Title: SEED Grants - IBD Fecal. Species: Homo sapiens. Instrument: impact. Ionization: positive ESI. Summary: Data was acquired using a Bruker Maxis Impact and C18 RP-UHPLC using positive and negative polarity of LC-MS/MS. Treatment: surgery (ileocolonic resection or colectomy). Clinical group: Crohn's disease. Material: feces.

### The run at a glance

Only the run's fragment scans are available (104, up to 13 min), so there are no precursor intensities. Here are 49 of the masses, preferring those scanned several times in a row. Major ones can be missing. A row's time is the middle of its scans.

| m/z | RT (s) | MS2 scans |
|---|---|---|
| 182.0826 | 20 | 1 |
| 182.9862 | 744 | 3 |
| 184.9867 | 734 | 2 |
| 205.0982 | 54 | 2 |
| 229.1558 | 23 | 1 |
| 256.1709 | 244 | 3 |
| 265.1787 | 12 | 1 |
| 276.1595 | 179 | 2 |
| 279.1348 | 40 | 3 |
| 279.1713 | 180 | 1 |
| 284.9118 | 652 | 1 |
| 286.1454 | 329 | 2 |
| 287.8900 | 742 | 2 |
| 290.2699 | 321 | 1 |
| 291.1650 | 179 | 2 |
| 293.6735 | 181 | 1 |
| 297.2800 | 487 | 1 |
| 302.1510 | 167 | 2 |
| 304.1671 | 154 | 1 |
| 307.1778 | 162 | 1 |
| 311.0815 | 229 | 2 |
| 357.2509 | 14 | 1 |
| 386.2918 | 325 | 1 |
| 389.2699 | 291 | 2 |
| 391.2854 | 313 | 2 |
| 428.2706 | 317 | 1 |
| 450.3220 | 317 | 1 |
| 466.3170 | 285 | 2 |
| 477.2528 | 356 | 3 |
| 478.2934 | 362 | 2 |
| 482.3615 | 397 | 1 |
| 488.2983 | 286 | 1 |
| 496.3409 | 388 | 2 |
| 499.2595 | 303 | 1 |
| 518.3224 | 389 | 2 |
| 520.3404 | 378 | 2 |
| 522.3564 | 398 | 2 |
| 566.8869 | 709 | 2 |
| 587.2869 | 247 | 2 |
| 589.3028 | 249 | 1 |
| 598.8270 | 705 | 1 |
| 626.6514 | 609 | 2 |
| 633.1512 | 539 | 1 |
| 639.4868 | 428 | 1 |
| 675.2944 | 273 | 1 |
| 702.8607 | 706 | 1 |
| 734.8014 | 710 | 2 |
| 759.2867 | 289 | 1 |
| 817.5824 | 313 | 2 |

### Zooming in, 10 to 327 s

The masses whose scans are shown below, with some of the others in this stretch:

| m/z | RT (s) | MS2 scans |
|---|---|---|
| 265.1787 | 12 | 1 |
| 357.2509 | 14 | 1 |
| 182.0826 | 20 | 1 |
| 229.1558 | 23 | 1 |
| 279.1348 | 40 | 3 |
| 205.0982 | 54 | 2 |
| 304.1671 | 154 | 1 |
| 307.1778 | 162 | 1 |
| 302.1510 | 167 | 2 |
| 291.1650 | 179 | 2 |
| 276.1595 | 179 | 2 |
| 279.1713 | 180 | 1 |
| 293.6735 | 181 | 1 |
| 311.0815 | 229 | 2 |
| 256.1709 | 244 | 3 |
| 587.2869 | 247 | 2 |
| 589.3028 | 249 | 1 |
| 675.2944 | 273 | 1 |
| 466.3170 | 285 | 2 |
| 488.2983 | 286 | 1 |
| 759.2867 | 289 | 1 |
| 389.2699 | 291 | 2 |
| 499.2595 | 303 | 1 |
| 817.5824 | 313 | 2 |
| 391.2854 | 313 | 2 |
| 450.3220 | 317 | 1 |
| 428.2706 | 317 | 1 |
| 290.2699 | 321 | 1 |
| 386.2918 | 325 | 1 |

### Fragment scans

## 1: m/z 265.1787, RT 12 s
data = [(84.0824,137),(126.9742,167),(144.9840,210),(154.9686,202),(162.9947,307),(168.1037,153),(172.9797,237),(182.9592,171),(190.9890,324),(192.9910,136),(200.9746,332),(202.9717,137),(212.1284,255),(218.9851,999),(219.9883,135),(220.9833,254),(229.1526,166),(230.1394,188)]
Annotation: Ion formula probably C11H25N2O5+. A better scan would help confirm this. Much of the strong signal is not assigned to this ion.

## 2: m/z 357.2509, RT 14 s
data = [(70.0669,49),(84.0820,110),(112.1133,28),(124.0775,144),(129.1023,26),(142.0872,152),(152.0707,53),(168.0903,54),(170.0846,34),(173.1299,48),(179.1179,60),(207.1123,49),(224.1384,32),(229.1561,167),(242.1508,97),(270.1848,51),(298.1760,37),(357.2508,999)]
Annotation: By mass alone: 124.0775 C7H10NO+, 112.1133 C7H14N+, 84.0820 C5H10N+. Commonly read as 84.0820 (lysine or pipecolate immonium), though other structures fit.

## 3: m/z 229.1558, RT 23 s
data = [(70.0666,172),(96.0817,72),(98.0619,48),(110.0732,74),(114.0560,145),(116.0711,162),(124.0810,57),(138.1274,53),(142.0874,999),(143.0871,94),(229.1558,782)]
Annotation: [M]+ of C11H21N2O3; best candidate, uncertain: Tmap, CC(C(=O)N1CCCC1C(=O)[O-])[N+](C)(C)C. Confidence 0.67.
Peaks: m/z 229.1558 C11H21N2O3+ precursor; m/z 142.0874 C7H12NO2+ (loss of C4H9NO); m/z 116.0711 C5H10NO2+ (loss of C6H11NO); m/z 114.0560 C5H8NO2+ (loss of C6H13NO); m/z 96.0817 C6H10N+ (loss of C5H11NO3); m/z 70.0666 C4H8N+ (loss of C7H13NO3)
Ranked candidates: Tmap, CC(C(=O)N1CCCC1C(=O)[O-])[N+](C)(C)C as [M]+ (0.67); C[N+](C)(C)CCC(=O)N1CCCC1C(=O)O as [M]+ (in silico) (0.03); none of these (0.30)

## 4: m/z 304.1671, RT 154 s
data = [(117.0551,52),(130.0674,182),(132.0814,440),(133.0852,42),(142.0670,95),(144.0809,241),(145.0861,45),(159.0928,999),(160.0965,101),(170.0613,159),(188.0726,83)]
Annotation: Likely tryptophylvaline, CC(C)C(NC(=O)C(N)Cc1c[nH]c2ccccc12)C(=O)O or a close isomer (C16H21N3O3, [M+H]+). Confidence 0.72. Likely class: Carboxylic acids and derivatives.
Peaks: m/z 188.0726 C11H10NO2+ (loss of C5H12N2O); m/z 170.0613 C11H8NO+ (loss of C5H14N2O2); m/z 159.0928 C10H11N2+ (loss of C6H11NO3); m/z 144.0809 C10H10N+ (loss of C6H12N2O3); m/z 142.0670 C10H8N+ (loss of C6H14N2O3); m/z 132.0814 C9H10N+ (loss of C7H12N2O3); m/z 117.0551 C5H9O3+ (loss of C11H13N3)

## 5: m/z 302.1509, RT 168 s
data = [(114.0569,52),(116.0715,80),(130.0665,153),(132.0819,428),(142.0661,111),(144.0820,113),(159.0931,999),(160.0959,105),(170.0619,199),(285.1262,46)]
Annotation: Likely trp-pro, NC(Cc1c[nH]c2ccccc12)C(=O)N1CCCC1C(=O)O or a close isomer (C16H19N3O3, [M+H]+). Confidence 0.85. Likely class: Carboxylic acids and derivatives.
Peaks: m/z 285.1262 C16H17N2O3+ (loss of NH3); m/z 170.0619 C11H8NO+ (loss of C5H12N2O2); m/z 159.0931 C10H11N2+ (loss of C6H9NO3); m/z 144.0820 C10H10N+ (loss of C6H10N2O3); m/z 142.0661 C10H8N+ (loss of C6H12N2O3); m/z 132.0819 C9H10N+ (loss of C7H10N2O3); m/z 130.0665 C9H8N+ (loss of C7H12N2O3); m/z 116.0715 C5H10NO2+ (loss of C11H10N2O)

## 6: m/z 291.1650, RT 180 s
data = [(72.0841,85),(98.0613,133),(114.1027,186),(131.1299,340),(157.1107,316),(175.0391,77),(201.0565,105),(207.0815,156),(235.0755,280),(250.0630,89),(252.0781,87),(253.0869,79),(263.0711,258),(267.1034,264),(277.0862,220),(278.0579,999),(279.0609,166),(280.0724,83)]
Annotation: By mass alone: 131.1299 C5H15N4+, 114.1027 C5H12N3+.

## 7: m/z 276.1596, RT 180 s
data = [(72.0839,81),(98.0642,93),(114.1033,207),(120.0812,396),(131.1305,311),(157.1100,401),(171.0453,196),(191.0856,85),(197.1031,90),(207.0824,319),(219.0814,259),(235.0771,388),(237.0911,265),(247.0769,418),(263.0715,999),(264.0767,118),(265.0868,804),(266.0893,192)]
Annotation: By mass alone: 131.1305 C5H15N4+, 120.0812 C8H10N+. Commonly read as 120.0812 (phenylalanine immonium), though other structures fit.

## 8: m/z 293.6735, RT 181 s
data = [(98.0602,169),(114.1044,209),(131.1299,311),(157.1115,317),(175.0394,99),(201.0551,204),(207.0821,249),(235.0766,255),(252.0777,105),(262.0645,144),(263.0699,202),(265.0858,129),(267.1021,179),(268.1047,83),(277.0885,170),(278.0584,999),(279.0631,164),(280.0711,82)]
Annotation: Unknown.

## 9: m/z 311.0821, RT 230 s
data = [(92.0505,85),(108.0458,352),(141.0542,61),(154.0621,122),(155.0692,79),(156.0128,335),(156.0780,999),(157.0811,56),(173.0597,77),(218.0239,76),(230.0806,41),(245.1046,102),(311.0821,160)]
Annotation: [M+H]+ of C12H14N4O4S, probably Sulfadimethoxine, COc1cc(NS(=O)(=O)c2ccc(N)cc2)nc(OC)n1. Confidence 0.79. Likely class: Benzene and substituted derivatives.
Peaks: m/z 311.0821 C12H15N4O4S+ precursor; m/z 245.1046 C12H13N4O2+ (loss of H2O2S); m/z 218.0239 C6H8N3O4S+ (piece *S(=O)(=O)Nc1cc(OC)nc(OC)n1); m/z 156.0780 C6H10N3O2+ (piece *Nc1cc(OC)nc(OC)n1); m/z 156.0128 C6H6NO2S+ (piece *S(=O)(=O)c1ccc(N)cc1); m/z 154.0621 C6H8N3O2+ (piece *Nc1cc(OC)nc(OC)n1); m/z 108.0458 C6H6NO+; m/z 92.0505 C6H6N+ (piece *c1ccc(N)cc1)
Ranked candidates for C12H14N4O4S [M+H]+: Sulfadimethoxine, COc1cc(NS(=O)(=O)c2ccc(N)cc2)nc(OC)n1 (0.79); sulphamoprine, COc1cc(OC)nc(NS(=O)(=O)c2ccc(N)cc2)n1 (0.09); Sulfadoxine, COc1ncnc(NS(=O)(=O)c2ccc(N)cc2)c1OC (0.05); none of these (0.07)

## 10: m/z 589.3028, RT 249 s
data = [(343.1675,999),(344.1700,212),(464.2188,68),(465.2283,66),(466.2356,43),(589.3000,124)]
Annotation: [M+H]+ of C33H40N4O6; best candidate, uncertain: C=CC1=C(C)C(CC2=NC(=Cc3[nH]c(CC4NC(=O)C(C)=C4CC)c(C)c3CCC(=O)O)C(CCC(=O)O)=C2C)NC1=O. Confidence 0.59. Likely class: Tetrapyrroles and derivatives.
Peaks: m/z 466.2356 C26H32N3O5+ (loss of C7H9NO); m/z 465.2283 C28H33O6+ (loss of C5H8N4); m/z 464.2188 C26H30N3O5+ (loss of C7H11NO); m/z 343.1675 C19H23N2O4+
Ranked candidates for C33H40N4O6 [M+H]+: C=CC1=C(C)C(CC2=NC(=Cc3[nH]c(CC4NC(=O)C(C)=C4CC)c(C)c3CCC(=O)O)C(CCC(=O)O)=C2C)NC1=O (0.59); none of these (0.41)

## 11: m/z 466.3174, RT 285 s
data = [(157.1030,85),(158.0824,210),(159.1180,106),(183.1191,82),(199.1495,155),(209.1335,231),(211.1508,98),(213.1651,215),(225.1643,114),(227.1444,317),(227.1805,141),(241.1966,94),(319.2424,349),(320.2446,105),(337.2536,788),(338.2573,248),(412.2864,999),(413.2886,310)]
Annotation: C26H43NO6, [M+H]+: glycocholic acid or an isomer (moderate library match). CC(CCC(=O)NCC(=O)O)C1CCC2C3C(O)CC4CC(O)CCC4(C)C3CC(O)C12C The spectrum does not separate it from glycohyocholic acid (CC(CCC(=O)NCC(=O)O)C1CCC2C3C(O)C(O)C4CC(O)CCC4(C)C3CCC12C). Class: Lipids and lipid-like molecules / Steroids and steroid derivatives.
Peaks: m/z 412.2864 C26H38NO3+ (loss of 3 H2O); m/z 337.2536 C24H33O+; m/z 319.2424 C24H31+; m/z 241.1966 C18H25+; m/z 227.1444 C16H19O+; m/z 225.1643 C17H21+; m/z 213.1651 C16H21+; m/z 211.1508 C16H19+; m/z 209.1335 C16H17+; m/z 199.1495 C15H19+; m/z 183.1191 C14H15+; m/z 159.1180 C12H15+; m/z 158.0824 C7H12NO3+; m/z 157.1030 C12H13+

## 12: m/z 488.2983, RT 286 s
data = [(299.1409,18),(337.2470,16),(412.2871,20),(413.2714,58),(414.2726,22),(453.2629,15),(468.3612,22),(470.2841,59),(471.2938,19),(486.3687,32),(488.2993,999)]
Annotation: Comes out with scan 11, and the two masses fit one molecule, C26H43NO6, as [M+H]+ there and [M+Na]+ here. That would make the ion C26H43NNaO6+.

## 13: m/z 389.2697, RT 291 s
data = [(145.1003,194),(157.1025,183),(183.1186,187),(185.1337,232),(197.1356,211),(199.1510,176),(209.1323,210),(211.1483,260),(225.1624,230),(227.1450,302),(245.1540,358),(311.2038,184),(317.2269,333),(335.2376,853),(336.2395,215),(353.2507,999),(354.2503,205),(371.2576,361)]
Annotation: Likely formula C24H40O6 ([M+H-2H2O]+, ion C24H37O4+). Confidence 0.79. Likely class: Steroids and steroid derivatives.
Peaks: m/z 353.2507 C24H33O2+ (loss of 2 H2O); m/z 335.2376 C24H31O+ (loss of 3 H2O); m/z 317.2269 C24H29+; m/z 311.2038 C21H27O2+; m/z 245.1540 C16H21O2+ (loss of C8H16O2); m/z 227.1450 C16H19O+ (loss of C8H18O3); m/z 211.1483 C16H19+ (loss of C8H18O4); m/z 185.1337 C14H17+; m/z 183.1186 C14H15+; m/z 157.1025 C12H13+
Ranked candidates: 3beta,7alpha,12alpha-Trihydroxychol-5-en-24-oic Acid, CC(CCC(=O)O)C1CCC2C3C(O)C=C4CC(O)CCC4(C)C3CC(O)C12C as [M+H-H2O]+ (0.11); CC(CCC(=O)O)C1CCC2C3C(O)C(O)C4CC(O)CCC4(C)C3CC(O)C12C as [M+H-2H2O]+ (0.05); CC(CCC(=O)O)C1CCC2C3C(=O)C(O)C4CC(O)CCC4(C)C3CCC12C as [M+H-H2O]+ (0.04); none of these (0.80)

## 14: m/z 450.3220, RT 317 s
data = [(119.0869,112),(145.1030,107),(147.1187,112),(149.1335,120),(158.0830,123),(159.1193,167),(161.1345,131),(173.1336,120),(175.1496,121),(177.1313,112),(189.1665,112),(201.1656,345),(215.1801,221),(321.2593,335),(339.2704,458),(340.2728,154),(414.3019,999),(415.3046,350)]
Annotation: [M+H]+ of C26H43NO5, probably Glycoursodeoxycholic acid, CC(CCC(=O)NCC(=O)O)C1CCC2C3C(O)CC4CC(O)CCC4(C)C3CCC12C. Confidence 0.82. Likely class: Steroids and steroid derivatives.
Peaks: m/z 414.3019 C26H40NO3+ (loss of 2 H2O); m/z 339.2704 C24H35O+; m/z 321.2593 C24H33+; m/z 215.1801 C16H23+; m/z 201.1656 C15H21+; m/z 175.1496 C13H19+; m/z 173.1336 C13H17+; m/z 161.1345 C12H17+; m/z 158.0830 C7H12NO3+ (piece *C(C)CCC(=O)NCC(=O)O); m/z 149.1335 C11H17+; m/z 147.1187 C11H15+; m/z 145.1030 C11H13+; m/z 119.0869 C9H11+
Ranked candidates for C26H43NO5 [M+H]+: Glycoursodeoxycholic acid, CC(CCC(=O)NCC(=O)O)C1CCC2C3C(O)CC4CC(O)CCC4(C)C3CCC12C (0.82); glycodeoxycholic acid, CC(CCC(=O)NCC(=O)O)C1CCC2C3CCC4CC(O)CCC4(C)C3CC(O)C12C (0.03); none of these (0.15)

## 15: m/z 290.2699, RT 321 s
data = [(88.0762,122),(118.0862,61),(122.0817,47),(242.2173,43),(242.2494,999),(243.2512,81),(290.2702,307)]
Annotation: Likely formula C16H35NO3 ([M+H]+, ion C16H36NO3+). Confidence 0.81. Likely class: Organonitrogen compounds.
Peaks: m/z 290.2702 C16H36NO3+ precursor; m/z 242.2494 C15H32NO+ (loss of CH4O2); m/z 122.0817 C4H12NO3+ (loss of C12H24); m/z 118.0862 C5H12NO2+ (loss of C11H24O); m/z 88.0762 C4H10NO+
Ranked candidates for C16H35NO3 [M+H]+: N,N-bis(2-hydroxyethyl)dodecan-1-amine oxide, CCCCCCCCCCCC[N+]([O-])(CCO)CCO (0.46); none of these (0.54)

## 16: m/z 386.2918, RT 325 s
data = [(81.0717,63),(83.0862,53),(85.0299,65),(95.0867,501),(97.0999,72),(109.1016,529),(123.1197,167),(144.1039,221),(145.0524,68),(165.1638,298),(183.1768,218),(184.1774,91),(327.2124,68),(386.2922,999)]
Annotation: Likely formula C21H39NO5 ([M+H]+, ion C21H40NO5+). Confidence 0.84.
Peaks: m/z 386.2922 C21H40NO5+ precursor; m/z 183.1768 C12H23O+; m/z 165.1638 C12H21+; m/z 145.0524 C9H7NO+•; m/z 144.1039 C7H14NO2+; m/z 109.1016 C8H13+; m/z 95.0867 C7H11+; m/z 85.0299 C4H5O2+; m/z 83.0862 C6H11+

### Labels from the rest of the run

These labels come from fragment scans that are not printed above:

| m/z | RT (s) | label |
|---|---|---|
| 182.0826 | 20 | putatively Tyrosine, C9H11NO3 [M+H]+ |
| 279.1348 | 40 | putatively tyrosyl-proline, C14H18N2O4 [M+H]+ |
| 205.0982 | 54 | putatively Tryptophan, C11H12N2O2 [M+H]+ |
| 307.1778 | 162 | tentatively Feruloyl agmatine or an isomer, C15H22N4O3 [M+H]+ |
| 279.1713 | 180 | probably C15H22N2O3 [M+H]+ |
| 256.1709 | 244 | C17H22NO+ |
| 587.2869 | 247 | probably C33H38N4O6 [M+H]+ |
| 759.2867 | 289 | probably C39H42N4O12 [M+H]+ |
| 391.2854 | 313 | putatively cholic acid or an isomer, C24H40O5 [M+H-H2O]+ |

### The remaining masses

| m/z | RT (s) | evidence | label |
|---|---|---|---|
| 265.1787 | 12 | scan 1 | tentatively C11H25N2O5+ (the spectrum may be mixed) |
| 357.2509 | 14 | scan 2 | unassigned |
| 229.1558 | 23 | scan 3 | tentatively Tmap, C11H21N2O3 [M]+ |
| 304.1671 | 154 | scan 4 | likely tryptophylvaline or an isomer, C16H21N3O3 [M+H]+ |
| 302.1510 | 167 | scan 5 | likely trp-pro or an isomer, C16H19N3O3 [M+H]+ |
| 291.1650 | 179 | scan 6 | unassigned |
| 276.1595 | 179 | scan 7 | unassigned |
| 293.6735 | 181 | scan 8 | unassigned |
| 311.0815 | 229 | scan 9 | likely Sulfadimethoxine, C12H14N4O4S [M+H]+, often an added standard |
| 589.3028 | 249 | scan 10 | tentatively C=CC1=C(C)C(CC2=NC(=Cc3[nH]c(CC4NC(=O)C(C)=C4CC)c(C)c3CCC(=O)O)C(CCC(=O)O)=C2C)NC1=O, C33H40N4O6 [M+H]+ |
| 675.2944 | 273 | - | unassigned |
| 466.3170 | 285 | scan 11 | tentatively glycocholic acid or an isomer, C26H43NO6 [M+H]+ |
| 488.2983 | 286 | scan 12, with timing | probably [M+Na]+ of the molecule that gives 466.3170 (tentatively glycocholic acid or an isomer) |
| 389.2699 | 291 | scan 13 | probably C24H40O6 [M+H-2H2O]+ |
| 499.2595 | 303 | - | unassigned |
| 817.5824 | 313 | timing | probably [2M+H]+ of the molecule that gives 391.2854 (putatively cholic acid or an isomer) |
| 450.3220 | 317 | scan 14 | likely Glycoursodeoxycholic acid, C26H43NO5 [M+H]+ |
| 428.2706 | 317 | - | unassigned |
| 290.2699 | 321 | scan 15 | probably C16H35NO3 [M+H]+ |
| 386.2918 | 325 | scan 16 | probably C21H39NO5 [M+H]+ |

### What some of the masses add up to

- At 285 s, 2 masses probably come from one molecule, tentatively glycocholic acid or an isomer (C26H43NO6): 466.3170 [M+H]+ and 488.2983 [M+Na]+.
- At 313 s, 2 masses probably come from one molecule, putatively cholic acid or an isomer (C24H40O5): 391.2854 [M+H-H2O]+ and 817.5824 [2M+H]+.